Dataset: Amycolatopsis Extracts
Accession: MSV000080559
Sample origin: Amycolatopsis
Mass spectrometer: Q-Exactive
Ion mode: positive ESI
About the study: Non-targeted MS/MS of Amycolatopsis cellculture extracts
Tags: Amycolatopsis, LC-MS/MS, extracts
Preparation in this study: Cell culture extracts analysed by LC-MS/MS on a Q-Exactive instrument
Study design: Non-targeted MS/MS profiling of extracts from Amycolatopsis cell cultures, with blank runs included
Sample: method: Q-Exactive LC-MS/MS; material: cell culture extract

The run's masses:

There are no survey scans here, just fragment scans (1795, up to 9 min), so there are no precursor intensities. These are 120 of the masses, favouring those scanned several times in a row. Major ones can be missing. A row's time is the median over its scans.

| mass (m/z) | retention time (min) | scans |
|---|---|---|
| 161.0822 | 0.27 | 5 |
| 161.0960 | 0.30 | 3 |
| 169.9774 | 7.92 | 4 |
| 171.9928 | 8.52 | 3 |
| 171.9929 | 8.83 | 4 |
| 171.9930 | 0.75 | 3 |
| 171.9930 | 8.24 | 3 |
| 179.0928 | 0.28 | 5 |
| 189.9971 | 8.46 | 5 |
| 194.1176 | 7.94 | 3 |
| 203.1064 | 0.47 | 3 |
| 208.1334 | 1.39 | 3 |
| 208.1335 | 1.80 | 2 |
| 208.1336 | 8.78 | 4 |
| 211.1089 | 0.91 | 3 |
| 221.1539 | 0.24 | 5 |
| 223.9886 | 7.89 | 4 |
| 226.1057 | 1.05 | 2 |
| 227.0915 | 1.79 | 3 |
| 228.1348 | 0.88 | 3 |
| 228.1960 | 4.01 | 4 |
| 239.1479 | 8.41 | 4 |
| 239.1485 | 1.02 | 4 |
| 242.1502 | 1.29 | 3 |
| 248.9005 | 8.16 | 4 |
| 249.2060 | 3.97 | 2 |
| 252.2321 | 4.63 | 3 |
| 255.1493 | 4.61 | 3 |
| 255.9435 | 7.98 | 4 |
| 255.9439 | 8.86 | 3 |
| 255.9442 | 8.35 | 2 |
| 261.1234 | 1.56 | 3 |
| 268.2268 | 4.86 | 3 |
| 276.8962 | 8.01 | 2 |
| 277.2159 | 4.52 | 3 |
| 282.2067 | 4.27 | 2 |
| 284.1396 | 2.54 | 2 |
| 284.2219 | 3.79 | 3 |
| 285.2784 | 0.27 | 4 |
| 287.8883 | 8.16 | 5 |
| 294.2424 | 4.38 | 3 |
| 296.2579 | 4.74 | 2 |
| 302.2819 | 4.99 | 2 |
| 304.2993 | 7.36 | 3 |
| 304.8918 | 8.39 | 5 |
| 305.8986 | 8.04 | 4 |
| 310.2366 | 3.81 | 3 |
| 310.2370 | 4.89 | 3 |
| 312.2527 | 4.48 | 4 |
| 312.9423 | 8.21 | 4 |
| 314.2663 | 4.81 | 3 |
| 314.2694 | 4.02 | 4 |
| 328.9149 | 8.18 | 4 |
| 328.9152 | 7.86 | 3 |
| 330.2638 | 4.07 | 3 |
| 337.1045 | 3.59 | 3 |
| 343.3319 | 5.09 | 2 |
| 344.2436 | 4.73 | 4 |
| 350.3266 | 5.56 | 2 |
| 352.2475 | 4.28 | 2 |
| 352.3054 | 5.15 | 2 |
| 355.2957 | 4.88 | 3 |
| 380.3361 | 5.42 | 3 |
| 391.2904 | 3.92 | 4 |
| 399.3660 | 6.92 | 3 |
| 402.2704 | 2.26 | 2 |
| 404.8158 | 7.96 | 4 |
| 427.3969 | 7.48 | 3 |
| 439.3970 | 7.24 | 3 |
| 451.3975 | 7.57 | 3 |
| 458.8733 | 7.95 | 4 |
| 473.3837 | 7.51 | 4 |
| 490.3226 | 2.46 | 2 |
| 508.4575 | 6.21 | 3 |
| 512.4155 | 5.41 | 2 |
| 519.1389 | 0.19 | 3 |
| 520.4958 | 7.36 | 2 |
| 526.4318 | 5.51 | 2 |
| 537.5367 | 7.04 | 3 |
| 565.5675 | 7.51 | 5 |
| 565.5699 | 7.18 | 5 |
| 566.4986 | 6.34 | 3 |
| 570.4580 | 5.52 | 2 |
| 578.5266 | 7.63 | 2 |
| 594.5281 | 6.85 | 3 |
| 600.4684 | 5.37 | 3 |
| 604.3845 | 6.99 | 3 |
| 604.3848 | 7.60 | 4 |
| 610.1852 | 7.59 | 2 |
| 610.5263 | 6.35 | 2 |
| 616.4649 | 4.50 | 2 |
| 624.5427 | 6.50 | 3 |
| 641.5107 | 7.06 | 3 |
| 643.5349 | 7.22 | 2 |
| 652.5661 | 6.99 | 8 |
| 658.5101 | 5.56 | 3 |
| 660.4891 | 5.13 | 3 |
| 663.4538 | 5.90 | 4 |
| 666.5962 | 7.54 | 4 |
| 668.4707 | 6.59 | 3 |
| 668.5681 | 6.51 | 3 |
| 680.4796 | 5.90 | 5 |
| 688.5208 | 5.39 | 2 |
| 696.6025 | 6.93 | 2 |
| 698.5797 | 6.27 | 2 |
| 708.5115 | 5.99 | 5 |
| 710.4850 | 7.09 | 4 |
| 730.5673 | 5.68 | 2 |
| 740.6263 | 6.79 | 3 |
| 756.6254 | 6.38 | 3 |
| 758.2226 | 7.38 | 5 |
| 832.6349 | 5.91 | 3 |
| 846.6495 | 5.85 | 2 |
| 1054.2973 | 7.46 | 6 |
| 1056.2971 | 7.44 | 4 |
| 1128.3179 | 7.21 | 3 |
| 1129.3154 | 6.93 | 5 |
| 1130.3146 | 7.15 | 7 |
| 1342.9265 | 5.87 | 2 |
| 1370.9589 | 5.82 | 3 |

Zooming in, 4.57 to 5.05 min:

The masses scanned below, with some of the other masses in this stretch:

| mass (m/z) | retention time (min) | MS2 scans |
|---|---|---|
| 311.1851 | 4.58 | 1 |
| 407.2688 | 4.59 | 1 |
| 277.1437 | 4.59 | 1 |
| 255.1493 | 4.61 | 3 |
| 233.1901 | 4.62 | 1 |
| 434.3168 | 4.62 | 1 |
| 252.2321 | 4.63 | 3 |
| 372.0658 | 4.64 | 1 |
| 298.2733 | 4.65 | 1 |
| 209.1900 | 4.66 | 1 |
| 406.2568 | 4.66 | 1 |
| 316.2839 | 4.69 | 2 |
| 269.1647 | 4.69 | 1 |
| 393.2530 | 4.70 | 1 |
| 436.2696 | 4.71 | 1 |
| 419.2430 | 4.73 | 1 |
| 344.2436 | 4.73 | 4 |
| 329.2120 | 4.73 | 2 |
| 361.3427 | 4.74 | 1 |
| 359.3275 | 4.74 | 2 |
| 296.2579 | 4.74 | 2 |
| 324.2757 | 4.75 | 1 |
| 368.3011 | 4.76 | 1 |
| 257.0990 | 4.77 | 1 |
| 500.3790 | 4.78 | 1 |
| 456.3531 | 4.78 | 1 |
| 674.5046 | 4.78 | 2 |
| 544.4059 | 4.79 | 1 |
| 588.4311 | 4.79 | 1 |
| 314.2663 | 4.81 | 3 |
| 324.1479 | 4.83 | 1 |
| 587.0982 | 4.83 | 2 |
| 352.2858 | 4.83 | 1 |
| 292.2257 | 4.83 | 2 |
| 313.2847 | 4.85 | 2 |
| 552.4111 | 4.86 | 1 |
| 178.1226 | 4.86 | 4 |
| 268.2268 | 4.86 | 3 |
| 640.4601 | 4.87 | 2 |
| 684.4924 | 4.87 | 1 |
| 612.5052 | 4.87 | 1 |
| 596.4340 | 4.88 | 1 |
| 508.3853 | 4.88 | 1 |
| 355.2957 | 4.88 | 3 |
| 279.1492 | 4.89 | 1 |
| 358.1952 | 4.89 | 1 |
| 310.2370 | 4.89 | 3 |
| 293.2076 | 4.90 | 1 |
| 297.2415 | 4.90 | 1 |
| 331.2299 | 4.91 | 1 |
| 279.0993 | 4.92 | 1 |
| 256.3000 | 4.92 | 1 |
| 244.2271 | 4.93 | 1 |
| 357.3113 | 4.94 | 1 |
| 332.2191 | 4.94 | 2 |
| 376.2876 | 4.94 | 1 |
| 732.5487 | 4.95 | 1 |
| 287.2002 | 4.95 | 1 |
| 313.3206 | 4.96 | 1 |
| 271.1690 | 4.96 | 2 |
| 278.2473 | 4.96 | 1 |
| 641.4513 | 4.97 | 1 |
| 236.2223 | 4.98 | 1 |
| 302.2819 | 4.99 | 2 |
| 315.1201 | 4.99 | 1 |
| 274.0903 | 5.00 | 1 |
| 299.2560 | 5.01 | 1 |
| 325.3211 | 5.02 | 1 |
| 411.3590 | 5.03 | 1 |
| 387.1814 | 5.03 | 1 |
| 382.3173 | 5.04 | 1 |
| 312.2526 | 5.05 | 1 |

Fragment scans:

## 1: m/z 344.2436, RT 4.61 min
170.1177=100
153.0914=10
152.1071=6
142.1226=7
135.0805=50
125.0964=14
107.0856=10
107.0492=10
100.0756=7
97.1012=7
The ion is C18H34NO5+. Estimated probability 0.99.
Assigned peaks:
97.1012: C7H13+
100.0756: C5H10NO+
107.0492: C7H7O+
107.0856: C8H11+
125.0964: C8H13O+
135.0805: C9H11O+
142.1226: C8H16NO+
152.1071: C9H14NO+
153.0914: C9H13O2+
170.1177: C9H16NO2+

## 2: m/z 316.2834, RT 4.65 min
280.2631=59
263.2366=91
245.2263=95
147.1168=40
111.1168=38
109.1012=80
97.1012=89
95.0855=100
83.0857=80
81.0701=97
The ion is C18H38NO3+. Estimated probability 1.00.
Assigned peaks:
81.0701: C6H9+
83.0857: C6H11+
95.0855: C7H11+
97.1012: C7H13+
109.1012: C8H13+
111.1168: C8H15+
147.1168: C11H15+
245.2263: C18H29+
263.2366: C18H31O+ (2 H2O + NH3 lost)
280.2631: C18H34NO+ (2 H2O lost)

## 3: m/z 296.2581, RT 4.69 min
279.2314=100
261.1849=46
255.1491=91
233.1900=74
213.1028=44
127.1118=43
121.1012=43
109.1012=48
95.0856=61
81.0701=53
Probably FA 18:3, C18H30O2, as [M+NH4]+. Estimated probability 0.71.
Assigned peaks:
81.0701: C6H9+
95.0856: C7H11+
109.1012: C8H13+
121.1012: C9H13+
127.1118: C8H15O+
233.1900: C16H25O+
279.2314: C18H31O2+ (NH3 lost)

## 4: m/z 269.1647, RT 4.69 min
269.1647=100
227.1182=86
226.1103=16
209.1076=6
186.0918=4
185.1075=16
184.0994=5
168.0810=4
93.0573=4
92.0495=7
Ion C17H21N2O+, likely [M+H]+ of C17H20N2O; structure open. Estimated probability 0.98.
Assigned peaks:
92.0495: C6H6N+
168.0810: C12H10N+
185.1075: C12H13N2+ (C5H8O lost)
186.0918: C12H12NO+ (C5H9N lost)
209.1076: C14H13N2+ (C3H8O lost)
226.1103: C14H14N2O+•
227.1182: C14H15N2O+ (C3H6 lost)
269.1647: precursor
Possible structures for C17H20N2O [M+H]+ (probability):
15% CC(=O)Nc1ccc(N(c2ccccc2)C(C)C)cc1 (in silico)
85% something else

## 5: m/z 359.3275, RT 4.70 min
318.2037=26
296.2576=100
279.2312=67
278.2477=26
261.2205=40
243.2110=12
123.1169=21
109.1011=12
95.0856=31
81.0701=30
Ion formula probably C20H43N2O3+. Estimated probability 0.63.
Assigned peaks:
81.0701: C6H9+
95.0856: C7H11+
109.1011: C8H13+
123.1169: C9H15+
278.2477: C18H32NO+
296.2576: C18H34NO2+

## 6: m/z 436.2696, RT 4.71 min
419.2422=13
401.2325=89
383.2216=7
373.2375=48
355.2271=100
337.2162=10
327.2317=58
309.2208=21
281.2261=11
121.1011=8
Tentatively CC(C)C1=CC23CCC4C(C)(C(=O)O)CCCC4(C)C2CC1C(C(=O)O)C3C(=O)O or a related isomer (C24H34O6, [M+NH4]+). Estimated probability 0.51.
Assigned peaks:
121.1011: C9H13+
281.2261: C21H29+
309.2208: C22H29O+
327.2317: C22H31O2+
337.2162: C23H29O2+
355.2271: C23H31O3+
373.2375: C23H33O4+ (CH5NO2 lost)
383.2216: C24H31O4+ (2 H2O + NH3 lost)
401.2325: C24H33O5+ (H2O + NH3 lost)
419.2422: C24H35O6+ (NH3 lost)
Possible structures for C24H34O6 [M+NH4]+ (probability):
36% CC(C)C1=CC23CCC4C(C)(C(=O)O)CCCC4(C)C2CC1C(C(=O)O)C3C(=O)O
6% CC(C)C1=CC23CCC4C(C)(C(=O)O)CCCC4(C)C2CC1C(OC=O)C3C(=O)O
4% CC(C)C12C=C3C(CC4C(C)(C(=O)O)CCCC4(C)C3CC1)C(C(=O)O)C2C(=O)O
54% something else

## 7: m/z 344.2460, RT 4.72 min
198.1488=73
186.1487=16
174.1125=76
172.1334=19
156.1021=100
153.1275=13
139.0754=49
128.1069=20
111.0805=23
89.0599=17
Small ions: 153.1275 C10H17O+, 128.1069 C7H14NO+, 111.0805 C7H11O+, 89.0599 C4H9O2+. Possible markers: 89.0599 (polyethylene glycol unit). No formula scored well. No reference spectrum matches.

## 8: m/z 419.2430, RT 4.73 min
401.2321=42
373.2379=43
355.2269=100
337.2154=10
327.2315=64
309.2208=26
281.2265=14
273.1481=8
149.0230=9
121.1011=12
Appears at about the same time as scan 6, and the two masses fit one molecule, C24H34O6, as [M+NH4]+ there and [M+H]+ here. The ion is then C24H35O6+.
Assigned peaks:
121.1011: C9H13+
149.0230: C8H5O3+
273.1481: C17H21O3+
281.2265: C21H29+
309.2208: C22H29O+
327.2315: C22H31O2+ (C2H4O4 lost)
337.2154: C23H29O2+
355.2269: C23H31O3+ (CH2O2 + H2O lost)
373.2379: C23H33O4+ (CH2O2 lost)
401.2321: C24H33O5+ (H2O lost)

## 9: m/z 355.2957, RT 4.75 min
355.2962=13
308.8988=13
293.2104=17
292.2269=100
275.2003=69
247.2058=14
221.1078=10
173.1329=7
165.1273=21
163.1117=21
Ion formula probably C20H39N2O3+. Estimated probability 0.60.
Assigned peaks:
163.1117: C11H15O+
165.1273: C11H17O+
173.1329: C13H17+
247.2058: C17H27O+
292.2269: C18H30NO2+
355.2962: precursor

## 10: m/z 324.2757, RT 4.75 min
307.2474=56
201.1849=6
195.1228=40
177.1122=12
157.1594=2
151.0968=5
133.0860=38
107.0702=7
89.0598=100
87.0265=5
Likely CCCCCCCCOCCOCCOCCOCCO (C16H34O5, [M+NH4]+). Estimated probability 0.71. Class: Organooxygen compounds.
Assigned peaks:
89.0598: C4H9O2+ (*CCOCCO)
107.0702: C4H11O3+ (*OCCOCCO)
133.0860: C6H13O3+ (*CCOCCOCCO)
151.0968: C6H15O4+ (*OCCOCCOCCO)
177.1122: C8H17O4+ (*CCOCCOCCOCCO)
195.1228: C8H19O5+ (*OCCOCCOCCOCCO)
307.2474: C16H35O5+ (NH3 lost)
Possible structures for C16H34O5 [M+NH4]+ (probability):
71% CCCCCCCCOCCOCCOCCOCCO
29% something else

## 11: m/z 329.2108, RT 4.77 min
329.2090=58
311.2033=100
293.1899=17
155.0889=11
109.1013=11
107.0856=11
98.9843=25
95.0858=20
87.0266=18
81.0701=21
Mass differences fit 2 H2O to 293.1899. Small ions: 109.1013 C8H13+, 107.0856 C8H11+, 95.0858 C7H11+, 81.0701 C6H9+. No formula scored well. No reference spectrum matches.

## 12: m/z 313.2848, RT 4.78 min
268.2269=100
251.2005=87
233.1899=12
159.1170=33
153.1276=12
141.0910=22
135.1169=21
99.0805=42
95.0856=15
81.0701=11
Ion formula probably C18H37N2O2+. A better scan would help confirm this. Estimated probability 0.87.
Assigned peaks:
81.0701: C6H9+
95.0856: C7H11+
99.0805: C6H11O+
135.1169: C10H15+
141.0910: C8H13O2+
153.1276: C10H17O+
159.1170: C12H15+
268.2269: C16H30NO2+ (C2H7N lost)

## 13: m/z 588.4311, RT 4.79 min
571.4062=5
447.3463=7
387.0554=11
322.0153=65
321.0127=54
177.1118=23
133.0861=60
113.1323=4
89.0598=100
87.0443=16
Ion C28H62NO11+, likely [M+NH4]+ of C28H58O11; structure open. Estimated probability 0.90. Class: Organooxygen compounds.
Assigned peaks:
87.0443: C4H7O2+
89.0598: C4H9O2+
133.0861: C6H13O3+
177.1118: C8H17O4+
571.4062: C28H59O11+ (NH3 lost)
Possible structures for C28H58O11 [M+NH4]+ (probability):
35% CCCCCCCCOCCOCCOCCOCCOCCOCCOCCOCCOCCOCCO
7% CCCCC(CC)COCCOCCOCCOCCOCCOCCOCCOCCOCCOCCO
58% something else

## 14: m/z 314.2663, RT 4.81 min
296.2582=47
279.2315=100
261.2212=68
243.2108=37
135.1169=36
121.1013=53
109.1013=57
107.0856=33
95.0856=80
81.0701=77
Small ions: 109.1013 C8H13+, 107.0856 C8H11+, 95.0856 C7H11+, 81.0701 C6H9+. No formula scored well. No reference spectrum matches.

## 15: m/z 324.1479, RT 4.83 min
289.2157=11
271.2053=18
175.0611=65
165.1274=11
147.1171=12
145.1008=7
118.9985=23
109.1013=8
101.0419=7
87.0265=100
Small ions: 165.1274 C11H17O+, 147.1171 C11H15+, 145.1008 C11H13+, 109.1013 C8H13+. No formula scored well. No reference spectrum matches.

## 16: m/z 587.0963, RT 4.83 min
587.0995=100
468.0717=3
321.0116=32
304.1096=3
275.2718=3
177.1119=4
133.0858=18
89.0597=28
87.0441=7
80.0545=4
Small ions: 133.0858 C6H13O3+, 89.0597 C4H9O2+, 87.0441 C4H7O2+. Possible markers: 133.0858 (polyethylene glycol unit), 89.0597 (polyethylene glycol unit). No formula scored well. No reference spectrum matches.

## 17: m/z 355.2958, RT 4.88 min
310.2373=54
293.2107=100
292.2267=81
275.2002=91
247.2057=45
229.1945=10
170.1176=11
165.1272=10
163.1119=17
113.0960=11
Ion C20H39N2O3+, likely [M+H]+ of C20H38N2O3; structure open. A better scan would help confirm this. Estimated probability 0.70.
Assigned peaks:
113.0960: C7H13O+
163.1119: C11H15O+
165.1272: C11H17O+
170.1176: C9H16NO2+
229.1945: C17H25+
247.2057: C17H27O+
292.2267: C18H30NO2+
310.2373: C18H32NO3+ (C2H7N lost)

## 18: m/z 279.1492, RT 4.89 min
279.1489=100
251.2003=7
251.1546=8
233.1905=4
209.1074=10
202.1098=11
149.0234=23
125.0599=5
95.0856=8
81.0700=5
Mass differences fit CO to 251.1546. Small ions: 95.0856 C7H11+, 81.0700 C6H9+. No formula scored well. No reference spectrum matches.

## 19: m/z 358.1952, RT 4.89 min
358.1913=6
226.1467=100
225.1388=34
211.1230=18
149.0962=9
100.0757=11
Formula candidates: C20H28N3OS+ 0.62. The first would be C20H27N3OS as [M+H]+. If C20H28N3OS+: fragment formulas: 225.1388 C15H17N2+, 211.1230 C14H15N2+, 149.0962 C10H13O+, 100.0757 C5H10NO+. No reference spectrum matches.

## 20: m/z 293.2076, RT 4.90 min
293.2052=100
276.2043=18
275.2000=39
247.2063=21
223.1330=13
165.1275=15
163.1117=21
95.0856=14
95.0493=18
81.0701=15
Small ions: 95.0856 C7H11+, 81.0701 C6H9+. No formula scored well. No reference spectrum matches.

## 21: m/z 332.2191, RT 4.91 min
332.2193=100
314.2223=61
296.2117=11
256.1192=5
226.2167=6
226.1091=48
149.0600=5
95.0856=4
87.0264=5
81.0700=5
The ion is C18H31NNaO3+. Another ion of the same compound would help confirm this. Some main peaks are unassigned, so the spectrum may be mixed.

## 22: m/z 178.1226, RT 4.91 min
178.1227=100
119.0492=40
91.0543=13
The ion is C11H16NO+. Estimated probability 1.00.
Assigned peaks:
91.0543: C7H7+ (C4H9NO lost)
119.0492: C8H7O+ (C3H9N lost)
178.1227: precursor
Possible structures for C11H16NO [M]+ (probability):
28% trimethyl(phenacyl)azanium, C[N+](C)(C)CC(=O)c1ccccc1
18% (2-formylphenyl)methyl-trimethylazanium, C[N+](C)(C)Cc1ccccc1C=O
13% [(E)-2-(4-hydroxyphenyl)ethenyl]-trimethylazanium, C[N+](C)(C)C=Cc1ccc(O)cc1
5% trimethyl-(4-methylbenzoyl)azanium, Cc1ccc(C(=O)[N+](C)(C)C)cc1
36% something else

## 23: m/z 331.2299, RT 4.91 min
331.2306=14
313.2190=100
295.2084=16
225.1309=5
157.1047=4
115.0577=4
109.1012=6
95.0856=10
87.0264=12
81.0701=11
Ion C18H35O3S+, likely [M+H]+ of C18H34O3S; structure open. Estimated probability 0.81.
Assigned peaks:
81.0701: C6H9+
87.0264: C4H7S+
95.0856: C7H11+
109.1012: C8H13+
115.0577: C6H11S+
157.1047: C9H17S+
295.2084: C18H31OS+ (2 H2O lost)
313.2190: C18H33O2S+ (H2O lost)
331.2306: precursor
Possible structures for C18H34O3S [M+H]+ (probability):
7% O=C(O)CCCCCCCC1CCC(CCCCCCO)S1 (in silico)
4% 8-[3-[(2R)-2-hydroxyoctyl]thiiran-2-yl]octanoic acid, CCCCCCC(O)CC1SC1CCCCCCCC(=O)O
89% something else

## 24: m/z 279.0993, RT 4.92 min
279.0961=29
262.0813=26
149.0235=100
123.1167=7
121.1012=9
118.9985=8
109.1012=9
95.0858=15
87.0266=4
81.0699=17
Small ions: 123.1167 C9H15+, 121.1012 C9H13+, 109.1012 C8H13+, 95.0858 C7H11+, 81.0699 C6H9+. Formula candidates: C11H20O6P+ 0.33. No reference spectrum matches.

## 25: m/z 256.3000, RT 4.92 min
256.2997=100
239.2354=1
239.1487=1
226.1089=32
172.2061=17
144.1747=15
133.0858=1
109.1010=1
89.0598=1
The ion is C17H38N+.

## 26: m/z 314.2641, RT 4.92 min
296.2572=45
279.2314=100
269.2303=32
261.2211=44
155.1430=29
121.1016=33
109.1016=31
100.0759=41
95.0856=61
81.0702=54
Small ions: 109.1016 C8H13+, 100.0759 C5H10NO+, 95.0856 C7H11+, 81.0702 C6H9+. No formula scored well. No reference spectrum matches.

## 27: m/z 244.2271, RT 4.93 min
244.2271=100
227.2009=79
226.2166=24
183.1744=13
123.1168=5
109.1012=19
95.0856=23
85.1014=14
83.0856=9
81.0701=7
Tentatively N-lauroylethanolamine, CCCCCCCCCCCC(=O)NCCO or a related isomer (C14H29NO2, [M+H]+). Estimated probability 0.52. Class: Organonitrogen compounds.
Assigned peaks:
81.0701: C6H9+
83.0856: C6H11+
85.1014: C6H13+
95.0856: C7H11+
109.1012: C8H13+
123.1168: C9H15+
183.1744: C12H23O+ (C2H7NO lost)
226.2166: C14H28NO+ (H2O lost)
227.2009: C14H27O2+ (NH3 lost)
244.2271: precursor

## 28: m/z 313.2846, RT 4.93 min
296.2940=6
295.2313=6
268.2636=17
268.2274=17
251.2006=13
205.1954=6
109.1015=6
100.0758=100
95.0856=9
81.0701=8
Ion formula probably C18H37N2O2+. Estimated probability 0.70.
Assigned peaks:
81.0701: C6H9+
95.0856: C7H11+
100.0758: C5H10NO+
109.1015: C8H13+
205.1954: C15H25+
268.2274: C16H30NO2+ (C2H7N lost)
268.2636: C17H34NO+ (CH3NO lost)

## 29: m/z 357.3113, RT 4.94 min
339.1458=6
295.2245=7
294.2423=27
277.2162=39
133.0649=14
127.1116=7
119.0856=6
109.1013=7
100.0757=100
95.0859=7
Ion C20H41N2O3+, likely [M+H]+ of C20H40N2O3; structure open. Estimated probability 0.82.
Assigned peaks:
95.0859: C7H11+
100.0757: C5H10NO+
109.1013: C8H13+
119.0856: C9H11+
127.1116: C8H15O+
133.0649: C9H9O+
294.2423: C18H32NO2+

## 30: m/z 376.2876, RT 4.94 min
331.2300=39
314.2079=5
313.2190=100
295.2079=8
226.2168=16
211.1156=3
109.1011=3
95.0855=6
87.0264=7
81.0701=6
Mass differences fit C2H7N to 331.2300. Formula candidates: C20H42NO3S+ 0.55. The first would be C20H41NO3S as [M+H]+. If C20H42NO3S+: assigned ions: 331.2300 C18H35O3S+, 313.2190 C18H33O2S+, 226.2168 C14H28NO+, 95.0855 C7H11+, 87.0264 C4H7S+, 81.0701 C6H9+. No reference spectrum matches.

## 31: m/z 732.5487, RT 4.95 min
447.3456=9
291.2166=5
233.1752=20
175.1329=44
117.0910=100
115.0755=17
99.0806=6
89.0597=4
Likely PPG (12), CC(O)COC(C)COC(C)COC(C)COC(C)COC(C)COC(C)COC(C)COC(C)COC(C)COC(C)COC(C)CO (C36H74O13, [M+NH4]+). Estimated probability 0.89. Class: Organooxygen compounds.
Assigned peaks:
99.0806: C6H11O+
115.0755: C6H11O2+
117.0910: C6H13O2+
175.1329: C9H19O3+
233.1752: C12H25O4+
291.2166: C15H31O5+
Possible structures for C36H74O13 [M+NH4]+ (probability):
89% PPG (12), CC(O)COC(C)COC(C)COC(C)COC(C)COC(C)COC(C)COC(C)COC(C)COC(C)COC(C)COC(C)CO
11% something else

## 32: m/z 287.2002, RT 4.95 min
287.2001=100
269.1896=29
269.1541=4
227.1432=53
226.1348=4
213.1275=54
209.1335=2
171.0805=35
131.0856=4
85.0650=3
The ion is C19H27O2+. Estimated probability 1.00. Class: Prenol lipids.
Assigned peaks:
85.0650: C5H9O+
131.0856: C10H11+
171.0805: C12H11O+
209.1335: C16H17+
213.1275: C15H17O+ (C4H10O lost)
227.1432: C16H19O+ (C3H8O lost)
269.1896: C19H25O+ (H2O lost)
287.2001: precursor

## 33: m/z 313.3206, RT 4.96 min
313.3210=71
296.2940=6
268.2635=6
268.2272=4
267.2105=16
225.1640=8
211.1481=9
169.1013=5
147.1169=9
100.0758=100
Ion formula probably C19H41N2O+. This spectrum alone may not be enough to confirm it. Estimated probability 0.55.
Assigned peaks:
100.0758: C5H10NO+
147.1169: C11H15+
268.2635: C17H34NO+ (C2H7N lost)
296.2940: C19H38NO+ (NH3 lost)
313.3210: precursor

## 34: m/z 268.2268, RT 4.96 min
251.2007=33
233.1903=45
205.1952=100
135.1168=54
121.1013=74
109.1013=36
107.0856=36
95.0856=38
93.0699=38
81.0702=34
The ion is C16H30NO2+. Estimated probability 1.00.
Assigned peaks:
81.0702: C6H9+
93.0699: C7H9+
95.0856: C7H11+
107.0856: C8H11+
109.1013: C8H13+
121.1013: C9H13+
135.1168: C10H15+
205.1952: C15H25+ (CH5NO2 lost)
233.1903: C16H25O+ (H2O + NH3 lost)
251.2007: C16H27O2+ (NH3 lost)

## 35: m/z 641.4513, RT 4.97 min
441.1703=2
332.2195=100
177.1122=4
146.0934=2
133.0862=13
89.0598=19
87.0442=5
A weak lead: FA 18:3;O2 amide, C18H31NO3, [2M+Na]+. Another ion of the same compound would help confirm this. Estimated probability 0.66.
Assigned peaks:
87.0442: C4H7O2+
332.2195: C18H31NNaO3+

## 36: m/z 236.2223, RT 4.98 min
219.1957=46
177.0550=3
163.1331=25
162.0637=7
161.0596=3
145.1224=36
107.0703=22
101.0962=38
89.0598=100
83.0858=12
Likely 1-[2-(2-butoxyethoxy)ethoxy]butane, CCCCOCCOCCOCCCC (C12H26O3, [M+NH4]+). Estimated probability 0.80. Class: Organooxygen compounds.
Assigned peaks:
83.0858: C6H11+
101.0962: C6H13O+ (*CCOCCCC)
107.0703: C4H11O3+
163.1331: C8H19O3+ (*OCCOCCOCCCC)
219.1957: C12H27O3+ (NH3 lost)
Possible structures for C12H26O3 [M+NH4]+ (probability):
80% 1-[2-(2-butoxyethoxy)ethoxy]butane, CCCCOCCOCCOCCCC
20% something else

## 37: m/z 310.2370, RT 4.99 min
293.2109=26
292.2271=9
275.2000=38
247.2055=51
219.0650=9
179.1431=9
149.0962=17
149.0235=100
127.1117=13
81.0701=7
The ion is C18H32NO3+. Estimated probability 1.00.
Assigned peaks:
81.0701: C6H9+
127.1117: C8H15O+
149.0962: C10H13O+
179.1431: C12H19O+
247.2055: C17H27O+ (CH5NO2 lost)
275.2000: C18H27O2+ (H2O + NH3 lost)
292.2271: C18H30NO2+ (H2O lost)
293.2109: C18H29O3+ (NH3 lost)

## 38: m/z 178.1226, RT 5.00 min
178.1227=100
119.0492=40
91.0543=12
The ion is C11H16NO+. Estimated probability 1.00.
Assigned peaks:
91.0543: C7H7+ (C4H9NO lost)
119.0492: C8H7O+ (C3H9N lost)
178.1227: precursor
Possible structures for C11H16NO [M]+ (probability):
28% trimethyl(phenacyl)azanium, C[N+](C)(C)CC(=O)c1ccccc1
18% (2-formylphenyl)methyl-trimethylazanium, C[N+](C)(C)Cc1ccccc1C=O
13% [(E)-2-(4-hydroxyphenyl)ethenyl]-trimethylazanium, C[N+](C)(C)C=Cc1ccc(O)cc1
5% trimethyl-(4-methylbenzoyl)azanium, Cc1ccc(C(=O)[N+](C)(C)C)cc1
36% something else

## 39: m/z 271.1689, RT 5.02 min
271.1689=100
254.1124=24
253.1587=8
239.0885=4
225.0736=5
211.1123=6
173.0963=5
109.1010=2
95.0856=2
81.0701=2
The ion is C18H23O2+.

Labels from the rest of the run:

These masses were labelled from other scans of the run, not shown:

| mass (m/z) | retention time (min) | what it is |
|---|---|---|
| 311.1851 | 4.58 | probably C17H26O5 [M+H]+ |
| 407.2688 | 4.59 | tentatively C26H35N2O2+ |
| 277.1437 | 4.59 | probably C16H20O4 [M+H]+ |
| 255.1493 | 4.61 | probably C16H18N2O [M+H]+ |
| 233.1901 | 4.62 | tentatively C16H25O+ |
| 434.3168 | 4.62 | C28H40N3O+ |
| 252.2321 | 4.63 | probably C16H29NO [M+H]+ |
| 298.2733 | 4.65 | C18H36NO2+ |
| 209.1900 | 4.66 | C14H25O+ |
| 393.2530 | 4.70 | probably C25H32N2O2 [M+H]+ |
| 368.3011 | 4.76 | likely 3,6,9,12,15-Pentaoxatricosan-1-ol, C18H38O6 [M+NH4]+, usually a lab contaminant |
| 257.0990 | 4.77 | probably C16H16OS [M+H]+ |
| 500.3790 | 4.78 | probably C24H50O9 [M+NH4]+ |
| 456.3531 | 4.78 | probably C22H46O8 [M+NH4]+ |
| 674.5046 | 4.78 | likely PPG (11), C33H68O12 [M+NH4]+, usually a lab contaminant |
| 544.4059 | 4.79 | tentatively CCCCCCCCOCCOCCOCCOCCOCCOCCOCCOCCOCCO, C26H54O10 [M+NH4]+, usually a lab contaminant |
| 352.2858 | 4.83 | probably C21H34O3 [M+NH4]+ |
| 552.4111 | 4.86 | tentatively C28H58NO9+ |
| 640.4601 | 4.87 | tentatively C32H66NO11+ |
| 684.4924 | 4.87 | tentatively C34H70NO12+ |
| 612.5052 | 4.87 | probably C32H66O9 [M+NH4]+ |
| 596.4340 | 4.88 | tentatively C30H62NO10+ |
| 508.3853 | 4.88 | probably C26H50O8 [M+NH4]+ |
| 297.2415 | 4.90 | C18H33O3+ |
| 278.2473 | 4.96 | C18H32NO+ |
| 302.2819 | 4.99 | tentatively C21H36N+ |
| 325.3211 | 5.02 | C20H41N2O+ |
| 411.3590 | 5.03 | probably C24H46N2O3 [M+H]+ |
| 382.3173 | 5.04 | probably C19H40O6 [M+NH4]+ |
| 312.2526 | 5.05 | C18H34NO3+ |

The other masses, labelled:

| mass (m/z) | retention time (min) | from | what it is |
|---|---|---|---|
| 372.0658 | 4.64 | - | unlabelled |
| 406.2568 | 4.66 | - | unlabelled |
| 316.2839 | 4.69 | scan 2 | C18H38NO3+ |
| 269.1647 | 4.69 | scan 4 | probably C17H20N2O [M+H]+ |
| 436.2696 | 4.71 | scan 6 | tentatively CC(C)C1=CC23CCC4C(C)(C(=O)O)CCCC4(C)C2CC1C(C(=O)O)C3C(=O)O or an isomer, C24H34O6 [M+NH4]+ |
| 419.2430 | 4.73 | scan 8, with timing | probably [M+H]+ of the molecule that gives 436.2696 (C24H34O6) |
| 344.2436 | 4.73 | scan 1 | C18H34NO5+ |
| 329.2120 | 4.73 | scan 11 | unlabelled |
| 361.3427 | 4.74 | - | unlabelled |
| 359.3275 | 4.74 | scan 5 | tentatively C20H43N2O3+ |
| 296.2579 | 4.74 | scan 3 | likely FA 18:3, C18H30O2 [M+NH4]+ |
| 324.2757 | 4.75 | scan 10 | likely CCCCCCCCOCCOCCOCCOCCO, C16H34O5 [M+NH4]+, usually a lab contaminant |
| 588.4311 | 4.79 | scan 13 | probably C28H58O11 [M+NH4]+ |
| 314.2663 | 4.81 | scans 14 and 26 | unlabelled |
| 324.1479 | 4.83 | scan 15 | unlabelled |
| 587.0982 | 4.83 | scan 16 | unlabelled |
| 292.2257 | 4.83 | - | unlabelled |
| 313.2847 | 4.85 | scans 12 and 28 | tentatively C18H37N2O2+ |
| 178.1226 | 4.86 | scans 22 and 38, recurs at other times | C11H16NO+ (perhaps background, or a peak's tail) |
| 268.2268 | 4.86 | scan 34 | C16H30NO2+ |
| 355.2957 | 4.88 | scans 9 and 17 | probably C20H38N2O3 [M+H]+ |
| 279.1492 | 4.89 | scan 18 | unlabelled |
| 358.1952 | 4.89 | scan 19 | unlabelled |
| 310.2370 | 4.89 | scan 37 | C18H32NO3+ |
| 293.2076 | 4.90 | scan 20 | unlabelled |
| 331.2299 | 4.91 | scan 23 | probably C18H34O3S [M+H]+ |
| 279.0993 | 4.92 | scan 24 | unlabelled |
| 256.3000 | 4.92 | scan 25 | probably C17H38N+ |
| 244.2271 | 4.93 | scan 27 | tentatively N-lauroylethanolamine or an isomer, C14H29NO2 [M+H]+ |
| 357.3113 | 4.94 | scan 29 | probably C20H40N2O3 [M+H]+ |
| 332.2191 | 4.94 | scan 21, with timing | probably [M+Na]+ of the molecule that gives 641.4513 (tentatively FA 18:3;O2 amide) |
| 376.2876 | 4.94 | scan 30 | unlabelled |
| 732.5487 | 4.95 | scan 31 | likely PPG (12), C36H74O13 [M+NH4]+, usually a lab contaminant |
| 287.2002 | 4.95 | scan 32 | C19H27O2+ |
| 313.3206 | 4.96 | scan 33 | tentatively C19H41N2O+ |
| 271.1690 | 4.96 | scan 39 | probably C18H23O2+ |
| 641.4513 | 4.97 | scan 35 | tentatively FA 18:3;O2 amide, C18H31NO3 [2M+Na]+ |
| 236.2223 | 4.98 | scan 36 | likely 1-[2-(2-butoxyethoxy)ethoxy]butane, C12H26O3 [M+NH4]+, usually a lab contaminant |
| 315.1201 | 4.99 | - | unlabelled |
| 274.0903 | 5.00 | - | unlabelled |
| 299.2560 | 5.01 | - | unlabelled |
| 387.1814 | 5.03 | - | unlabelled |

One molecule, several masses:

- At 4.71 min, 2 masses probably come from one molecule, tentatively CC(C)C1=CC23CCC4C(C)(C(=O)O)CCCC4(C)C2CC1C(C(=O)O)C3C(=O)O or an isomer (C24H34O6): 436.2696 [M+NH4]+ and 419.2430 [M+H]+.
- At 4.97 min, 2 masses probably come from one molecule, tentatively FA 18:3;O2 amide (C18H31NO3): 641.4513 [2M+Na]+ and 332.2191 [M+Na]+.